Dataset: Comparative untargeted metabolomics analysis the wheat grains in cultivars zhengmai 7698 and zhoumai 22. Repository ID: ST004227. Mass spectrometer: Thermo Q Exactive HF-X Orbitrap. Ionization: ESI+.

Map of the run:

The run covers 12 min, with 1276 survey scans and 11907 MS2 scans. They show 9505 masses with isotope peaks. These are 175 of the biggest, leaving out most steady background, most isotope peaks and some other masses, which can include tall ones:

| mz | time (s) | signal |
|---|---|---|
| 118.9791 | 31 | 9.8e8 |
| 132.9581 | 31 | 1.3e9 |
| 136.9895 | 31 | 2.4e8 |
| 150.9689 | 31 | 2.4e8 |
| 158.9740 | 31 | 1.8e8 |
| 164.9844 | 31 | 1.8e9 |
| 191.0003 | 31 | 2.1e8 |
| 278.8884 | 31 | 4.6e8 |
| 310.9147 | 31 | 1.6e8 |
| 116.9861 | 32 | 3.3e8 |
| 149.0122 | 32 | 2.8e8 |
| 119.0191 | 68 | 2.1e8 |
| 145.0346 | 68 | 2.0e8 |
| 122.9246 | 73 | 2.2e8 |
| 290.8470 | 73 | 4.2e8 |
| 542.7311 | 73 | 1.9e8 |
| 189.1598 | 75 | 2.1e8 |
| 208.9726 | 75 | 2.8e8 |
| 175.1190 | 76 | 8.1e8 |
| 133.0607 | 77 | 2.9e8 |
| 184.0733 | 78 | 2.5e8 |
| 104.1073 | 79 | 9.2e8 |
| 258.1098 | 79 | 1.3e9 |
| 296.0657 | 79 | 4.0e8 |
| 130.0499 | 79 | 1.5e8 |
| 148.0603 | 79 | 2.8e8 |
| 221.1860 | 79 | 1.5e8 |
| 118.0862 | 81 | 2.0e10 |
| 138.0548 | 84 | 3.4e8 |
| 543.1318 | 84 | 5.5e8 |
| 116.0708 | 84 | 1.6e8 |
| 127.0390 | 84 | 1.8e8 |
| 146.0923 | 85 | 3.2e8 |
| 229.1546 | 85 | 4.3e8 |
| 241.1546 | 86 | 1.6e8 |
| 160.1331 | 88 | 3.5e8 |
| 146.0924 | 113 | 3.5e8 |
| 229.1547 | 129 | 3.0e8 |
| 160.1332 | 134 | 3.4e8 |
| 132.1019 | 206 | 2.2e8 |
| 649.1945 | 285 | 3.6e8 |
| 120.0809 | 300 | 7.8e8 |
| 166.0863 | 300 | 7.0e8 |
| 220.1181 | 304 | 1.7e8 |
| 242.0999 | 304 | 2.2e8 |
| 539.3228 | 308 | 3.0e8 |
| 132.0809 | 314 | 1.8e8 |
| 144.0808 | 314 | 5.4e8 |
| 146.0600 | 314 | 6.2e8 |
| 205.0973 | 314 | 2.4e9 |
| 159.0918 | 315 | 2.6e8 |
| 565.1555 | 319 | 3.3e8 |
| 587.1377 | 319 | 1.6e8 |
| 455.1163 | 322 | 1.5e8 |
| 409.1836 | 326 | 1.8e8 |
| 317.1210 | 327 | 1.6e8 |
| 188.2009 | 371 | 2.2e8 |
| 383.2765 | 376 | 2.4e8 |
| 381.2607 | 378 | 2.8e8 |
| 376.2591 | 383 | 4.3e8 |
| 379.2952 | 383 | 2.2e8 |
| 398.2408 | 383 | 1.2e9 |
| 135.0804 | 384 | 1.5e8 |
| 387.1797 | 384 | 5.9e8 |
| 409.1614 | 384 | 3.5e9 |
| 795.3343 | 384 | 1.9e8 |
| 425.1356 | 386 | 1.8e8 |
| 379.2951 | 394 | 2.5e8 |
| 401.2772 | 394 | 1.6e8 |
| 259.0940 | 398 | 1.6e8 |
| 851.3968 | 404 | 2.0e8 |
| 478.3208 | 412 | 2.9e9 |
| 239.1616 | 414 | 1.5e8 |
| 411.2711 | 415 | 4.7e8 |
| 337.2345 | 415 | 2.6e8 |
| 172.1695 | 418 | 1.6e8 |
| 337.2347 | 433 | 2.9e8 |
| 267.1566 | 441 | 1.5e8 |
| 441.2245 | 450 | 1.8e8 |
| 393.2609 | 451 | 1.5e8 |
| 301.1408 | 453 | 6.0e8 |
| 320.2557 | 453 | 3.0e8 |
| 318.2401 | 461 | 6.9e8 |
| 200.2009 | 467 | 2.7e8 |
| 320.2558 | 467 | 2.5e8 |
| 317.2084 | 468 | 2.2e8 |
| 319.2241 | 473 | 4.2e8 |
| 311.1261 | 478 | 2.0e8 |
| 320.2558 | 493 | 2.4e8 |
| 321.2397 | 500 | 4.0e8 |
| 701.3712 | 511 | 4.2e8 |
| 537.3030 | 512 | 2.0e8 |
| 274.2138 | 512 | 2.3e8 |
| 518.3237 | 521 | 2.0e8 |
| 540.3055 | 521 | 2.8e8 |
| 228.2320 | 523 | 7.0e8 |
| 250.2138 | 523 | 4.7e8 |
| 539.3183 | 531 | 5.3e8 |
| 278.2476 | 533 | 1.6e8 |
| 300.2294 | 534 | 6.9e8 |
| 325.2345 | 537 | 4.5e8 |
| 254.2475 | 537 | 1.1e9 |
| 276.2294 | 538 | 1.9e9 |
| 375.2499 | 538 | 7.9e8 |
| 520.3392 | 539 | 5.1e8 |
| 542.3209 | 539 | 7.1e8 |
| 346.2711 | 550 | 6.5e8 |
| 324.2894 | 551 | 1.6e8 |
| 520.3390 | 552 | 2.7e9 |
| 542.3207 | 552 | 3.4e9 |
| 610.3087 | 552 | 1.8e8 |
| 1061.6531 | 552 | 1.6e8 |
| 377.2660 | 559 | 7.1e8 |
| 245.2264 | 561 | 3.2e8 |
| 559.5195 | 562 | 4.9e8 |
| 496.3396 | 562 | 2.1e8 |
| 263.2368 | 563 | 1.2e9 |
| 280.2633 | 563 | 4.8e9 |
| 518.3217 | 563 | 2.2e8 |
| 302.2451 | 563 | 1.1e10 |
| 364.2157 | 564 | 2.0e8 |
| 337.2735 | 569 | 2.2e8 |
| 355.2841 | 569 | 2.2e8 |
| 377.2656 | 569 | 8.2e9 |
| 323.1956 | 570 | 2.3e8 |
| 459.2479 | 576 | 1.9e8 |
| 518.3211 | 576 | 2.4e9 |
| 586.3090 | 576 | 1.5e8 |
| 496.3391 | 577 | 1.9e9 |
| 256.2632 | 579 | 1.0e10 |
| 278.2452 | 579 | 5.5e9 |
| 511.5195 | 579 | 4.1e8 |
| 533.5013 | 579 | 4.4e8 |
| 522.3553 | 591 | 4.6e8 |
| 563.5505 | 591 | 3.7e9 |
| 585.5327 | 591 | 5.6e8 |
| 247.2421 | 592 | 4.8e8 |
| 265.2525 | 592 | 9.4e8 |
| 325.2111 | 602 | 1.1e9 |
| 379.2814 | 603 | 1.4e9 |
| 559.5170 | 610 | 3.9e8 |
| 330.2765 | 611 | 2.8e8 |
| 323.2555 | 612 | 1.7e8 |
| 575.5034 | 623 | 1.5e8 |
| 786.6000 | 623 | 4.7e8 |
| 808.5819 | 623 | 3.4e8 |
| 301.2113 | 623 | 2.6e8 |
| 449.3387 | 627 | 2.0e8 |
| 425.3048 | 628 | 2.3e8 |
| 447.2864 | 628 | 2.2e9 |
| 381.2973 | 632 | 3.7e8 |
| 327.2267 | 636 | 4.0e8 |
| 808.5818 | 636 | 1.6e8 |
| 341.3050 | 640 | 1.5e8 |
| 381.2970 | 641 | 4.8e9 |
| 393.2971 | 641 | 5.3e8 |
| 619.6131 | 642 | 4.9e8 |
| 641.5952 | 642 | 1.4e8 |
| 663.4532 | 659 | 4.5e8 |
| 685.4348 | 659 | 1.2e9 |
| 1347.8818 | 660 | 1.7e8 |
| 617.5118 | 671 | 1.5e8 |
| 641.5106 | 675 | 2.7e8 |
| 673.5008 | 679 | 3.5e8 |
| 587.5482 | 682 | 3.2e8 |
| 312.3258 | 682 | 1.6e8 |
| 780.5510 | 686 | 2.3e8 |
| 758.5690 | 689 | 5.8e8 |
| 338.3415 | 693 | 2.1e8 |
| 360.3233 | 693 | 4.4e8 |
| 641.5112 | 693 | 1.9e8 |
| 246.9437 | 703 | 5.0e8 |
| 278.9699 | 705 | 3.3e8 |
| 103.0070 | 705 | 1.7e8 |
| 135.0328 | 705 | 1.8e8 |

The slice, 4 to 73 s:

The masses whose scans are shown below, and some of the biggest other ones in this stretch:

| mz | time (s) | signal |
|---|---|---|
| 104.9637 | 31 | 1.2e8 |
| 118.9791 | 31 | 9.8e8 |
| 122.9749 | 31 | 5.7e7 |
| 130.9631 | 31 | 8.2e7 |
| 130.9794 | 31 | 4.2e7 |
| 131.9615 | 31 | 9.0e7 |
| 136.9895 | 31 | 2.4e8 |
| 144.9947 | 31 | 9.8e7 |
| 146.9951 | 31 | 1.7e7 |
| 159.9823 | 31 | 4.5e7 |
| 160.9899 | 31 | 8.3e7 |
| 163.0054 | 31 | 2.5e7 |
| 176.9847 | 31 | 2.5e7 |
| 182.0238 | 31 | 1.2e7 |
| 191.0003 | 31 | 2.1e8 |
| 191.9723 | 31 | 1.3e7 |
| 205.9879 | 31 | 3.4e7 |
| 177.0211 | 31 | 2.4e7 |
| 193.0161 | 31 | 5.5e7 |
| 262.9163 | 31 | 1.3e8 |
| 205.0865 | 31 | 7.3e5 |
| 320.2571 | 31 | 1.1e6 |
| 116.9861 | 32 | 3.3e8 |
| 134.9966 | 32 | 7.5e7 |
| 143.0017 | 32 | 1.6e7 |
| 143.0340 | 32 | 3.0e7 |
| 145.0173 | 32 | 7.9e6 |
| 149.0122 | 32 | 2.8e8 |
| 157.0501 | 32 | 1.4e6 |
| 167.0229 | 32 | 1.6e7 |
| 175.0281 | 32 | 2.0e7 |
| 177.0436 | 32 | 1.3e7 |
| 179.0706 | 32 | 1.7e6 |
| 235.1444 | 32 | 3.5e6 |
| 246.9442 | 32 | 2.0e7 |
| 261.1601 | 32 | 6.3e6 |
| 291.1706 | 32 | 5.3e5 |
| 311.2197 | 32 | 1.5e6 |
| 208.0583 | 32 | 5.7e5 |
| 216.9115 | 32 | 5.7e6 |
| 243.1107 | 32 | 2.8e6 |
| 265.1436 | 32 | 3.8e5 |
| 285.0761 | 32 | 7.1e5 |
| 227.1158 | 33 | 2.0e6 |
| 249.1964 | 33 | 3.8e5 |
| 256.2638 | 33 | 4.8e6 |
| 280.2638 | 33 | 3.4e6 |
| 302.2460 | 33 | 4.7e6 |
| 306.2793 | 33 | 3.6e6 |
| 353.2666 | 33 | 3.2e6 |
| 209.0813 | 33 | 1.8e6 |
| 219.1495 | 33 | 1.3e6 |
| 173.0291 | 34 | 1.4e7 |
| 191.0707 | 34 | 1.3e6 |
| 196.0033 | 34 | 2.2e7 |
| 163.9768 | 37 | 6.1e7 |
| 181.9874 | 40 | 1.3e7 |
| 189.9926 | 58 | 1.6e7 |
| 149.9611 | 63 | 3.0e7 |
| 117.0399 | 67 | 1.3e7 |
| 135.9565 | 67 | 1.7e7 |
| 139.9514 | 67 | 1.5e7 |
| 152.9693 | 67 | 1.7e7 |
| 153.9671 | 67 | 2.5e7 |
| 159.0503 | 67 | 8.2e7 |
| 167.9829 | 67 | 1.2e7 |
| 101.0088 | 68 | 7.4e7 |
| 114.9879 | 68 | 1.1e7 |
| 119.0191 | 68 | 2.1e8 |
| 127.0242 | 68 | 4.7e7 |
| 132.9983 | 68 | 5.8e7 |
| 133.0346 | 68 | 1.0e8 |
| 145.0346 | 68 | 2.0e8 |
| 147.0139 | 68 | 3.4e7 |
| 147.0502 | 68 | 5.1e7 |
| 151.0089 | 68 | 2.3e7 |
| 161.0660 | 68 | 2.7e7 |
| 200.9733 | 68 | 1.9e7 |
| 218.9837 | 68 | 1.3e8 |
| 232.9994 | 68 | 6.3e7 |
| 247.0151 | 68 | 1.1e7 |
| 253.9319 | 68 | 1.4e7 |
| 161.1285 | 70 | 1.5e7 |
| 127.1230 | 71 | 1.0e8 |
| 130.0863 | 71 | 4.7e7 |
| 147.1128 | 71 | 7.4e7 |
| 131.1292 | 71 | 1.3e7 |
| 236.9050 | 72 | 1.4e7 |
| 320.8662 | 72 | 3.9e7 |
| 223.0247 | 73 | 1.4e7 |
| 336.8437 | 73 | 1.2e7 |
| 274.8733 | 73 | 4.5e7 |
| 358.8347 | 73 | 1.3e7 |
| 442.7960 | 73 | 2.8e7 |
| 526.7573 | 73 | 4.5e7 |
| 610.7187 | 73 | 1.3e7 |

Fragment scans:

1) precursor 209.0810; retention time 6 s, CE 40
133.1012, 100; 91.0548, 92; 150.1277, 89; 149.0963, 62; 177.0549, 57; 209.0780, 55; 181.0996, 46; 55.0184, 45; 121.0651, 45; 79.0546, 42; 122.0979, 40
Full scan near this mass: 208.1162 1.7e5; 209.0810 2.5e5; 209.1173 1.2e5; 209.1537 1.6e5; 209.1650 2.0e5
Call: Likely formula C11H12O4 ([M+H]+, ion C11H13O4+). The spectrum may be mixed.
Peak formulas, by exact mass:
55.0184 C3H3O+ (C8H10O3 lost)
79.0546 C6H7+ (C5H6O4 lost)
91.0548 C7H7+ (C4H6O4 lost)
121.0651 C8H9O+ (C3H4O3 lost)
177.0549 C10H9O3+ (CH4O lost)

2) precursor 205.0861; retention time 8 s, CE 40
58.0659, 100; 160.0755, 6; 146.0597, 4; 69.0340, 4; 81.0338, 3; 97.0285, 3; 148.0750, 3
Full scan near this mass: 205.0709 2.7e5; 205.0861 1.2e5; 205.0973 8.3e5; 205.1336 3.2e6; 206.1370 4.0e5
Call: Best ion formula, uncertain: C12H13O3+. This spectrum alone may not be enough to confirm it. The spectrum may be mixed.

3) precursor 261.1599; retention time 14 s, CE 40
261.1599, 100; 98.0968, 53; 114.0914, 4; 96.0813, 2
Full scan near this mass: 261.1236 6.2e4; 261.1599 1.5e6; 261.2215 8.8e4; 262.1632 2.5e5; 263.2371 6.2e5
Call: Likely formula C15H20N2O2 ([M+H]+, ion C15H21N2O2+).
Ranked candidates for C15H20N2O2 [M+H]+:
Baptifoline, O=c1cccc2n1CC1CC2CN2CCC(O)CC12: 10%
O=c1cccc2n1CC1CC2CN2CCCCC12O: 6%
none of these: 84%
Peak formulas, by exact mass:
98.0968 C6H12N+ (C9H9NO2 lost)
114.0914 C6H12NO+ (C9H9NO lost)
261.1599 C15H21N2O2+ precursor

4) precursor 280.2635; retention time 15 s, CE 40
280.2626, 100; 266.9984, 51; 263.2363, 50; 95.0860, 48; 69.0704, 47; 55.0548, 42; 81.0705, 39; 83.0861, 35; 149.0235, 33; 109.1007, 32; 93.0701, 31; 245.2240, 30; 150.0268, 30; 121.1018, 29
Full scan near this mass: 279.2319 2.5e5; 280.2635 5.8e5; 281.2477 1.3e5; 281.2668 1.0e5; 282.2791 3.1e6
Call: Ion formula C18H34NO+; adduct and structure open.
Peak formulas, by exact mass:
55.0548 C4H7+
69.0704 C5H9+
81.0705 C6H9+ (C12H25NO lost)
83.0861 C6H11+ (C12H23NO lost)
93.0701 C7H9+ (C11H25NO lost)
95.0860 C7H11+ (C11H23NO lost)
109.1007 C8H13+ (C10H21NO lost)
121.1018 C9H13+ (C9H21NO lost)
280.2626 C18H34NO+ precursor

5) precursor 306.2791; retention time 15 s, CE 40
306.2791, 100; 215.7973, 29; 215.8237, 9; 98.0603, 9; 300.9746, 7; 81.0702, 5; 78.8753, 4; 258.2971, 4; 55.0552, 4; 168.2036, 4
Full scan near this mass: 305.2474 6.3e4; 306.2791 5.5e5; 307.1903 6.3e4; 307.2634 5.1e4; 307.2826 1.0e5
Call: Best ion formula, uncertain: C20H36NO+.

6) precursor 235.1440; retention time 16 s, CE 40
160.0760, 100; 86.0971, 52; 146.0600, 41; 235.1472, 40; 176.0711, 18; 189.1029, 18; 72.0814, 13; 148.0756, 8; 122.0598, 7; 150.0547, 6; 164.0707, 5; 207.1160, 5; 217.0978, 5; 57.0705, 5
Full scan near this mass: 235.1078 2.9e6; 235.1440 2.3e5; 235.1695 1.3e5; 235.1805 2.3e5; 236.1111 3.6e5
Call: Tentatively CC(O)CNCCc1c[nH]c2ccc(O)cc12 (C13H18N2O2, [M+H]+). Likely class: Indoles and derivatives. The spectrum may be mixed.
Ranked candidates for C13H18N2O2 [M+H]+:
CC(O)CNCCc1c[nH]c2ccc(O)cc12: 53%
CC(CO)NCCc1c[nH]c2ccc(O)cc12: 4%
none of these: 43%
Peak formulas, by exact mass:
57.0705 C4H9+ (C9H10N2O2 lost)
72.0814 C4H10N+ (C9H9NO2 lost)
86.0971 C5H12N+ (C8H7NO2 lost)
122.0598 C7H8NO+ (C6H11NO lost)
146.0600 C9H8NO+ (C4H11NO lost)
148.0756 C9H10NO+ (C4H9NO lost)
150.0547 C8H8NO2+ (C5H11N lost)
160.0760 C10H10NO+ (C3H9NO lost)
164.0707 C9H10NO2+ (C4H9N lost)
176.0711 C10H10NO2+ (C3H9N lost)
189.1029 C11H13N2O+ (C2H6O lost)
235.1472 C13H19N2O2+ precursor

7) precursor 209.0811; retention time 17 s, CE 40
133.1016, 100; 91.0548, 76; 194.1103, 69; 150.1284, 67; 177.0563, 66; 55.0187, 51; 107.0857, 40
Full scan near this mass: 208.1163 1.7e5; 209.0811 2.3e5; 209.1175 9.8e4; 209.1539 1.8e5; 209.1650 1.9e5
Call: Ion formula C11H13O4+; adduct and structure open.
Ranked candidates for C11H12O4 [M+H]+:
Sinapaldehyde, COc1cc(C=CC=O)cc(OC)c1O: 6%
Methyl ferulate, COC(=O)C=Cc1ccc(O)c(OC)c1: 5%
none of these: 89%
Peak formulas, by exact mass:
55.0187 C3H3O+ (C8H10O3 lost)
91.0548 C7H7+ (C4H6O4 lost)
107.0857 C8H11+ (C3H2O4 lost)

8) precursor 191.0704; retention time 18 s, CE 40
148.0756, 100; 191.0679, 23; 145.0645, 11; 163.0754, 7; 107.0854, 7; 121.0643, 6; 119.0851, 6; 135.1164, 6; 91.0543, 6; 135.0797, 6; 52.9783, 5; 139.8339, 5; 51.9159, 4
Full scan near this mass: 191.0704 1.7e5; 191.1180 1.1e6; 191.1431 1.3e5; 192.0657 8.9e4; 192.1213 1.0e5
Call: Best ion formula, uncertain: C11H11O3+. This ion alone may not settle the call. The spectrum may be mixed.

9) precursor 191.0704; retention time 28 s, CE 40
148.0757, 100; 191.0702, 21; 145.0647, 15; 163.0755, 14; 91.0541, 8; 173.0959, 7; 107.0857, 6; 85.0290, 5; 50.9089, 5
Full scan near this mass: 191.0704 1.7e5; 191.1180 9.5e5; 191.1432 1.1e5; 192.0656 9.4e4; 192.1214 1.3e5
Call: Best ion formula, uncertain: C11H11O3+. This ion alone may not settle the call. The spectrum may be mixed.

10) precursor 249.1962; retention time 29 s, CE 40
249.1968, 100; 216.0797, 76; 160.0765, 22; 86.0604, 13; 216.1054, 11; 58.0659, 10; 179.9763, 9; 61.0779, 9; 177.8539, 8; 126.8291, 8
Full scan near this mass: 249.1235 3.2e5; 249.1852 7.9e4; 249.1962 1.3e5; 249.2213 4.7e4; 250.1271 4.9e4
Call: Best ion formula, uncertain: C15H25N2O+. A better scan would help confirm this. The spectrum may be mixed.

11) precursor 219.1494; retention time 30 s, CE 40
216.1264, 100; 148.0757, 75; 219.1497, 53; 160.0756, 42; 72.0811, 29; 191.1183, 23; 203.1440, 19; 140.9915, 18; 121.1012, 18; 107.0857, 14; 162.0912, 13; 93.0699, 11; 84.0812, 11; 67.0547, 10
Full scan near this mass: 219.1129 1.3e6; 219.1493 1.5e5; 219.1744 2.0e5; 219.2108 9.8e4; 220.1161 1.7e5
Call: Likely formula C13H18N2O ([M+H]+, ion C13H19N2O+). The spectrum may be mixed.
Peak formulas, by exact mass:
67.0547 C5H7+ (C8H12N2O lost)
72.0811 C4H10N+ (C9H9NO lost)
84.0812 C5H10N+ (C8H9NO lost)
93.0699 C7H9+ (C6H10N2O lost)
107.0857 C8H11+ (C5H8N2O lost)
121.1012 C9H13+ (C4H6N2O lost)
148.0757 C9H10NO+ (C4H9N lost)
160.0756 C10H10NO+ (C3H9N lost)
162.0912 C10H12NO+ (C3H7N lost)
191.1183 C11H15N2O+ (C2H4 lost)
219.1497 C13H19N2O+ precursor

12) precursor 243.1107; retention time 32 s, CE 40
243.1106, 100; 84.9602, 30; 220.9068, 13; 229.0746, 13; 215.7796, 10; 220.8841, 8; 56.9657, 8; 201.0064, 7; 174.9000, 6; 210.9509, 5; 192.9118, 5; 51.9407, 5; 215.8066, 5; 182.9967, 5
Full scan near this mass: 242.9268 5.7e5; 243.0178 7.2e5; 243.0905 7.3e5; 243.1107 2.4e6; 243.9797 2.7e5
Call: Ion formula C12H16N2NaO2+; adduct and structure open. This ion alone may not settle the call.

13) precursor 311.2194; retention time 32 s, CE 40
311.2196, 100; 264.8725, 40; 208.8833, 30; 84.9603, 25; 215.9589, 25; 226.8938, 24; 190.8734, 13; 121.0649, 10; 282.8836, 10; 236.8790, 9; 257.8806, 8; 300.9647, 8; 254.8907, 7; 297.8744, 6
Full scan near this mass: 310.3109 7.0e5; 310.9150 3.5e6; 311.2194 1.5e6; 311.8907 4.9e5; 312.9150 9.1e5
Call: Best ion formula, uncertain: C16H32NaO4+. This ion alone may not settle the call. Much of the strong signal is not assigned to this ion. The spectrum may be mixed.

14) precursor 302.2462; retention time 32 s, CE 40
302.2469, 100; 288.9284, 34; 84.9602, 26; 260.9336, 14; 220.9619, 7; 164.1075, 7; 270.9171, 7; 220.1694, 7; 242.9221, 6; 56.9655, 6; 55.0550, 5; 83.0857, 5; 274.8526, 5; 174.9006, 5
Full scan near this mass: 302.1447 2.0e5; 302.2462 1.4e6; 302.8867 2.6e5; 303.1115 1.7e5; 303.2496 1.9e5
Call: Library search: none. No confident formula. Low-mass fragments fit 83.0857 C6H11+, 55.0550 C4H7+.

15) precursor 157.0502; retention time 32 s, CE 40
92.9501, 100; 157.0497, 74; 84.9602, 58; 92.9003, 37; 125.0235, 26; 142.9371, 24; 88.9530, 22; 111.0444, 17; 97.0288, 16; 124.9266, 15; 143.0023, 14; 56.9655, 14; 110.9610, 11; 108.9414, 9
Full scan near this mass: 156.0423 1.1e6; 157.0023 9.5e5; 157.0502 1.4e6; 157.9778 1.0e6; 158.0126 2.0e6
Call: Best ion formula, uncertain: C7H9O4+. A better scan would help confirm this. Much of the strong signal is not assigned to this ion. The spectrum may be mixed.

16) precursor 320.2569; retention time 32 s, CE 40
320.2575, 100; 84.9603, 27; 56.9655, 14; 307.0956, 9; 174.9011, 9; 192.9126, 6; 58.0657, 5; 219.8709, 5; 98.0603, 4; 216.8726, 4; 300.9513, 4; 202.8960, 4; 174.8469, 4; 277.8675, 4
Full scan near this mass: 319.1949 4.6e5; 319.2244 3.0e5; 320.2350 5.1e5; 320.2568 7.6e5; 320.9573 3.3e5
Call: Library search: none. No confident formula. Low-mass fragments fit 98.0603 C5H8NO+, 58.0657 C3H8N+. The spectrum may be mixed.

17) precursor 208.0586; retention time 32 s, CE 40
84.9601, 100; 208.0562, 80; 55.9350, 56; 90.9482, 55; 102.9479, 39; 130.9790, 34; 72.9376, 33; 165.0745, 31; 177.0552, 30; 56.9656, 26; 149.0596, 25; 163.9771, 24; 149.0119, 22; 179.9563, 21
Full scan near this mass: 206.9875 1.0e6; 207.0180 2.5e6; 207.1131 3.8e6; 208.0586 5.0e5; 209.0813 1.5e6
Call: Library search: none. No confident formula. The spectrum may be mixed.

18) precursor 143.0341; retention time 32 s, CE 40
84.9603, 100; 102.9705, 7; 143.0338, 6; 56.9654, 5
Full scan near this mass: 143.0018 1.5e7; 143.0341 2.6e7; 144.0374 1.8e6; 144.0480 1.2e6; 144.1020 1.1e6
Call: Best ion formula, uncertain: C6H7O4+. This ion alone may not settle the call. Much of the strong signal is not assigned to this ion.

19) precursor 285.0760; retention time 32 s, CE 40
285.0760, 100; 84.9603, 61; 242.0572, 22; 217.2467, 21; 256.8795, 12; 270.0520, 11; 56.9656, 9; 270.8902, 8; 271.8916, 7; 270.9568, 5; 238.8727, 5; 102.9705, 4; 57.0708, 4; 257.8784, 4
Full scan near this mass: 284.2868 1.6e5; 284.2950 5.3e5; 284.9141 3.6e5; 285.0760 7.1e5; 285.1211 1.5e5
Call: Ion formula C16H13O5+; adduct and structure open. A better scan would help confirm this. The spectrum may be mixed.

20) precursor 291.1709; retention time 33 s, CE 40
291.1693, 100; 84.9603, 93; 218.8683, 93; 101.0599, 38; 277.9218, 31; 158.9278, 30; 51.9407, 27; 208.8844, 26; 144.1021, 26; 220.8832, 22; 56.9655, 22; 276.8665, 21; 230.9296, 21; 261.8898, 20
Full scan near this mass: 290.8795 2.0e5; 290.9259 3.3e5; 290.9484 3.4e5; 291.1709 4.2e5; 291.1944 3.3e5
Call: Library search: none. No confident formula. Low-mass fragments fit 101.0599 C5H9O2+. The spectrum may be mixed.

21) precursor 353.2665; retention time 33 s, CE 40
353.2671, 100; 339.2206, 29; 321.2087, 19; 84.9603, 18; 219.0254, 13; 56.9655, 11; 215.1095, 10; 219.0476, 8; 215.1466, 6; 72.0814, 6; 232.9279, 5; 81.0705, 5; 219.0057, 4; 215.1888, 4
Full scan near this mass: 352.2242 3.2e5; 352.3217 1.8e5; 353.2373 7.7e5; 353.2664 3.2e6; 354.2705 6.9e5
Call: Best ion formula, uncertain: C19H38NaO4+. This ion alone may not settle the call. Much of the strong signal is not assigned to this ion.

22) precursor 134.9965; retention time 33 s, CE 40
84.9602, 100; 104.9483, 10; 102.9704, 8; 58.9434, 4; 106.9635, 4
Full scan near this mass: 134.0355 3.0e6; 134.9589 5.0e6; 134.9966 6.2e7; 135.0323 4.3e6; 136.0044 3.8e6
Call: Reads as inorganic or metal-containing ion.

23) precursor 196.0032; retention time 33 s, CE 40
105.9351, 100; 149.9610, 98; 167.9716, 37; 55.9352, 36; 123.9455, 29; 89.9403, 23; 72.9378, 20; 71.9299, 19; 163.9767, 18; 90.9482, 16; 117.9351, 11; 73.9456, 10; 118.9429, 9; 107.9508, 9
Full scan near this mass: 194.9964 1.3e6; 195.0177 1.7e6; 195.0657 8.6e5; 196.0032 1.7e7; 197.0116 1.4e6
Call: Reads as inorganic or metal-containing ion.

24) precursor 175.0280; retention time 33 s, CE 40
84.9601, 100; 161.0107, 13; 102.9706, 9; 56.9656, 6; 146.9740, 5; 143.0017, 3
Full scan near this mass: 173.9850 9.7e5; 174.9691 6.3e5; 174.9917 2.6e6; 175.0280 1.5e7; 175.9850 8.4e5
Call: Reads as inorganic or metal-containing ion.

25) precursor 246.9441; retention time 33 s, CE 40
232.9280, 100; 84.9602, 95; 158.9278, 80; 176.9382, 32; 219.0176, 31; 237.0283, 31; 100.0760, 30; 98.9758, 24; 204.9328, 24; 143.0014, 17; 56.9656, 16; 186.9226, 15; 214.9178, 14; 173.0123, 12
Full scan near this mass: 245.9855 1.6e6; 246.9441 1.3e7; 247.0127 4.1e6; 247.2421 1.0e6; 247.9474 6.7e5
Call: Reads as inorganic or metal-containing ion.

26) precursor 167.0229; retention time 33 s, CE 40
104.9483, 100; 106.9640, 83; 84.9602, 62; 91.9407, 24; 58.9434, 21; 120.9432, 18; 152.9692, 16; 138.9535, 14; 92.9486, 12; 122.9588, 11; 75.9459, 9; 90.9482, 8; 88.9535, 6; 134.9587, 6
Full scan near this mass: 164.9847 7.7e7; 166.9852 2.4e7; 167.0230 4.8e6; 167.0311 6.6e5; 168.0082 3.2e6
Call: Reads as inorganic or metal-containing ion. The spectrum may be mixed.

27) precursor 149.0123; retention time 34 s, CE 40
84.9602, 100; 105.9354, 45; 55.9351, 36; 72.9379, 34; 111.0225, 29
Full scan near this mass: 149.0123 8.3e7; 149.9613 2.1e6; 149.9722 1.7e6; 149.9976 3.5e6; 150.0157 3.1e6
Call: Reads as inorganic or metal-containing ion.

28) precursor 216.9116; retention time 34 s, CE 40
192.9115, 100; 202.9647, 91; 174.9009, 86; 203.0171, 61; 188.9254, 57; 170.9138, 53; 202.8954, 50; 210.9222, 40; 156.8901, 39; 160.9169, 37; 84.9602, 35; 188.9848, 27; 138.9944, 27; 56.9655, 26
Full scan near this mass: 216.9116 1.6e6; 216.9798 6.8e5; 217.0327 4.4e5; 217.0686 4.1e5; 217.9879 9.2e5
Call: Reads as inorganic or metal-containing ion. The spectrum may be mixed.

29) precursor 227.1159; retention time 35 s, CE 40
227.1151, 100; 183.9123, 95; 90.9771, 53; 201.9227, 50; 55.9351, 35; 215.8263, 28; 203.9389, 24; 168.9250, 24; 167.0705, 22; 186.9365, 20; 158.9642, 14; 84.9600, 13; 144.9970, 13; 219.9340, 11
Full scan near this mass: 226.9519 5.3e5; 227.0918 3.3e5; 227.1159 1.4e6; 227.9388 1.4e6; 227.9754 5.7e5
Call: Reads as inorganic or metal-containing ion. A better scan would help confirm this. The spectrum may be mixed.

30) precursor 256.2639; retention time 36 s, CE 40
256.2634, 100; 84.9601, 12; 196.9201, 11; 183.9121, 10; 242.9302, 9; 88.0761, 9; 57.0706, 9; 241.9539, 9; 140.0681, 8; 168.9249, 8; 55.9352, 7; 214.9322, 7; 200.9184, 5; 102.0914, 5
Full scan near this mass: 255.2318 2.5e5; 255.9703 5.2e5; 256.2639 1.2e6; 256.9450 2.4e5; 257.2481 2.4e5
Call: Best ion formula, uncertain: C16H34NO+.

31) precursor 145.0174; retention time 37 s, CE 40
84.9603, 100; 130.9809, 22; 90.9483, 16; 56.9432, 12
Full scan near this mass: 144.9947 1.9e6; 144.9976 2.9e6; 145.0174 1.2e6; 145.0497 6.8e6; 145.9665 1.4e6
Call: Reads as inorganic or metal-containing ion. The spectrum may be mixed.

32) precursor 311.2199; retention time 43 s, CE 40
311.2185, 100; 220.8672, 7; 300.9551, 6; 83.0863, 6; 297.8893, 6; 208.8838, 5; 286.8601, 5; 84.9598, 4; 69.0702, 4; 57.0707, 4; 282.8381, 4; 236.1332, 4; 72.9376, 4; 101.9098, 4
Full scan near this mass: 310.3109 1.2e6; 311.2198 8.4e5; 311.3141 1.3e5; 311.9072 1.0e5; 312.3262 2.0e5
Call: Ion formula C16H32NaO4+; adduct and structure open. This ion alone may not settle the call.

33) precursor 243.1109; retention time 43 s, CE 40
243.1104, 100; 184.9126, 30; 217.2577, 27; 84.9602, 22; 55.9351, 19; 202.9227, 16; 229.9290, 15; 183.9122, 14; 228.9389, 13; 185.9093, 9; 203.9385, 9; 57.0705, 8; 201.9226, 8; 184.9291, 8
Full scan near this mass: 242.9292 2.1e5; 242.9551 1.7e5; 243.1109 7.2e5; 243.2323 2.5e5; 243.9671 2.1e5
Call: Ion formula C12H16N2NaO2+; adduct and structure open. This ion alone may not settle the call. Much of the strong signal is not assigned to this ion. The spectrum may be mixed.

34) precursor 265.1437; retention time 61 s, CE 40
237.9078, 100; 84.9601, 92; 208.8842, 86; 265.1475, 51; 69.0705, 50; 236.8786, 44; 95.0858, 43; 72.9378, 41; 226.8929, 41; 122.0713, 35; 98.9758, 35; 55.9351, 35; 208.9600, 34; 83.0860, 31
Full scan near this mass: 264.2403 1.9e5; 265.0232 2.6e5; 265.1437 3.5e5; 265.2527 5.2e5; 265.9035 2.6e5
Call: Best ion formula, uncertain: C15H21O4+. This spectrum alone may not be enough to confirm it. Much of the strong signal is not assigned to this ion. The spectrum may be mixed.

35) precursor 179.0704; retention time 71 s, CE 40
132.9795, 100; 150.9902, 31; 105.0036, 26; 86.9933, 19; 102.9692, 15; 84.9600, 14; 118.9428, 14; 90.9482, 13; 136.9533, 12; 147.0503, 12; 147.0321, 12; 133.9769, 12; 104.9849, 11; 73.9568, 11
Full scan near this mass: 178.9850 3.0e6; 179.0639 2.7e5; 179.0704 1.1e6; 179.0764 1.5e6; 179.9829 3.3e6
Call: Best ion formula, uncertain: C10H11O3+. This spectrum alone may not be enough to confirm it. Much of the strong signal is not assigned to this ion. The spectrum may be mixed.

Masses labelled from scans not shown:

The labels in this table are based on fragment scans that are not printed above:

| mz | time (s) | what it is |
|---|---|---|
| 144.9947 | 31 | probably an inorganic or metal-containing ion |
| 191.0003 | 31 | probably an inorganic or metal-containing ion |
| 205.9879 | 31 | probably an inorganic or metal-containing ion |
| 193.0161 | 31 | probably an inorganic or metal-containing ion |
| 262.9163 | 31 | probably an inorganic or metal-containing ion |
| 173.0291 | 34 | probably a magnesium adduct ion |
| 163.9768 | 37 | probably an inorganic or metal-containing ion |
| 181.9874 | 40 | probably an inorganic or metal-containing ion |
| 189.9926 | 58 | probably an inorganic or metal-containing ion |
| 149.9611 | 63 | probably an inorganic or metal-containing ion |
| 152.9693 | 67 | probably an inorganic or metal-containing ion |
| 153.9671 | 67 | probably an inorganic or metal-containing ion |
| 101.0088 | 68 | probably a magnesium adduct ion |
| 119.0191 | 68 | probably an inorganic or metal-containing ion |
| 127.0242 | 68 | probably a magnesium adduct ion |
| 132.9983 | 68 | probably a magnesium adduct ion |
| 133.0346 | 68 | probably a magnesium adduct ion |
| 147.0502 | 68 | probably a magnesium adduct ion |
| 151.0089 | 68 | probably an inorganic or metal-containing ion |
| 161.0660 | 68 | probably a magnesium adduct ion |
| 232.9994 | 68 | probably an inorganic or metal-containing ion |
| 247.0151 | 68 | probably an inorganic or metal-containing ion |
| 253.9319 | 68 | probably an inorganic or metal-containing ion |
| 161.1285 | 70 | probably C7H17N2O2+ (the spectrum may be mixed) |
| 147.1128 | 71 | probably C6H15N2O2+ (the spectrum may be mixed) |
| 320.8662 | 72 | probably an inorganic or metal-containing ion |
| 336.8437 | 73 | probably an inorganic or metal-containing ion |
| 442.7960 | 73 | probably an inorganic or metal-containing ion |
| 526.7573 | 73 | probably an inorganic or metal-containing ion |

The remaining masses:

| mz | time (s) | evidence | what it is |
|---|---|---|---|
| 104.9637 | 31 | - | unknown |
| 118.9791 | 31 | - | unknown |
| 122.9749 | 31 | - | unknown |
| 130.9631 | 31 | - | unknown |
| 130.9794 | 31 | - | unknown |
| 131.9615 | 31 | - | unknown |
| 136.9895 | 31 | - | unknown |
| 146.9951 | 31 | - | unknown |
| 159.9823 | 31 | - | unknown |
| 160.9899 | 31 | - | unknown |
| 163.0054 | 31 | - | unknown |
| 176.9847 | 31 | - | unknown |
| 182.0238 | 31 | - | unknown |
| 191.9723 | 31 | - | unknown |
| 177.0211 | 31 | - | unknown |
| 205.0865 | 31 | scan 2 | tentatively C12H13O3+ (the spectrum may be mixed) |
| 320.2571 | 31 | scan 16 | unknown |
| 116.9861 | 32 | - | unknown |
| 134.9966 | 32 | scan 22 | probably an inorganic or metal-containing ion |
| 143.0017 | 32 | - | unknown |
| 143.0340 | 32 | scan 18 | tentatively C6H7O4+ (the spectrum may be mixed) |
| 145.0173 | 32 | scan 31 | probably an inorganic or metal-containing ion |
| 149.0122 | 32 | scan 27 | probably an inorganic or metal-containing ion |
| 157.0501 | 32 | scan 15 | tentatively C7H9O4+ (the spectrum may be mixed) |
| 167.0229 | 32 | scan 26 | probably an inorganic or metal-containing ion |
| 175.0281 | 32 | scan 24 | probably an inorganic or metal-containing ion |
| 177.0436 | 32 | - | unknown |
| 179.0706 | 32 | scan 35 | tentatively C10H11O3+ (the spectrum may be mixed) |
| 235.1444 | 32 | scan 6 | tentatively CC(O)CNCCc1c[nH]c2ccc(O)cc12, C13H18N2O2 [M+H]+ (the spectrum may be mixed) |
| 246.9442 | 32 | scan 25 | probably an inorganic or metal-containing ion |
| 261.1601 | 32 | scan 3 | probably C15H20N2O2 [M+H]+ |
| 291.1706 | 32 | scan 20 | unknown |
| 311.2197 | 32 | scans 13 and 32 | tentatively C16H32NaO4+ (the spectrum may be mixed) |
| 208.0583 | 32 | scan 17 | unknown |
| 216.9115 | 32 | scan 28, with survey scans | probably an isotope peak of 214.9178 |
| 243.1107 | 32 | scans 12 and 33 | probably C12H16N2NaO2+ |
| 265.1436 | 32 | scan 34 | tentatively C15H21O4+ (the spectrum may be mixed) |
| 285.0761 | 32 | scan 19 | probably C16H13O5+ (the spectrum may be mixed) |
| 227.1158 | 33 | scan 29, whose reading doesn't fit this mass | unknown |
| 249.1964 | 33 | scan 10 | tentatively C15H25N2O+ (the spectrum may be mixed) |
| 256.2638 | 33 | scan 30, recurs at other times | tentatively C16H34NO+ (perhaps background, or a peak's tail) |
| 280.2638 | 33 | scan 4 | C18H34NO+ |
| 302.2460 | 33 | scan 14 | unknown |
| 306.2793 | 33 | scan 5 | tentatively C20H36NO+ |
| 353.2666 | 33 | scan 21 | tentatively C19H38NaO4+ (the spectrum may be mixed) |
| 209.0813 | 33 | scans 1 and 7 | probably C11H12O4 [M+H]+ (the spectrum may be mixed) |
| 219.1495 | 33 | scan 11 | probably C13H18N2O [M+H]+ (the spectrum may be mixed) |
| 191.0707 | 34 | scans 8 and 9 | tentatively C11H11O3+ (the spectrum may be mixed) |
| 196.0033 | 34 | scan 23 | probably an inorganic or metal-containing ion |
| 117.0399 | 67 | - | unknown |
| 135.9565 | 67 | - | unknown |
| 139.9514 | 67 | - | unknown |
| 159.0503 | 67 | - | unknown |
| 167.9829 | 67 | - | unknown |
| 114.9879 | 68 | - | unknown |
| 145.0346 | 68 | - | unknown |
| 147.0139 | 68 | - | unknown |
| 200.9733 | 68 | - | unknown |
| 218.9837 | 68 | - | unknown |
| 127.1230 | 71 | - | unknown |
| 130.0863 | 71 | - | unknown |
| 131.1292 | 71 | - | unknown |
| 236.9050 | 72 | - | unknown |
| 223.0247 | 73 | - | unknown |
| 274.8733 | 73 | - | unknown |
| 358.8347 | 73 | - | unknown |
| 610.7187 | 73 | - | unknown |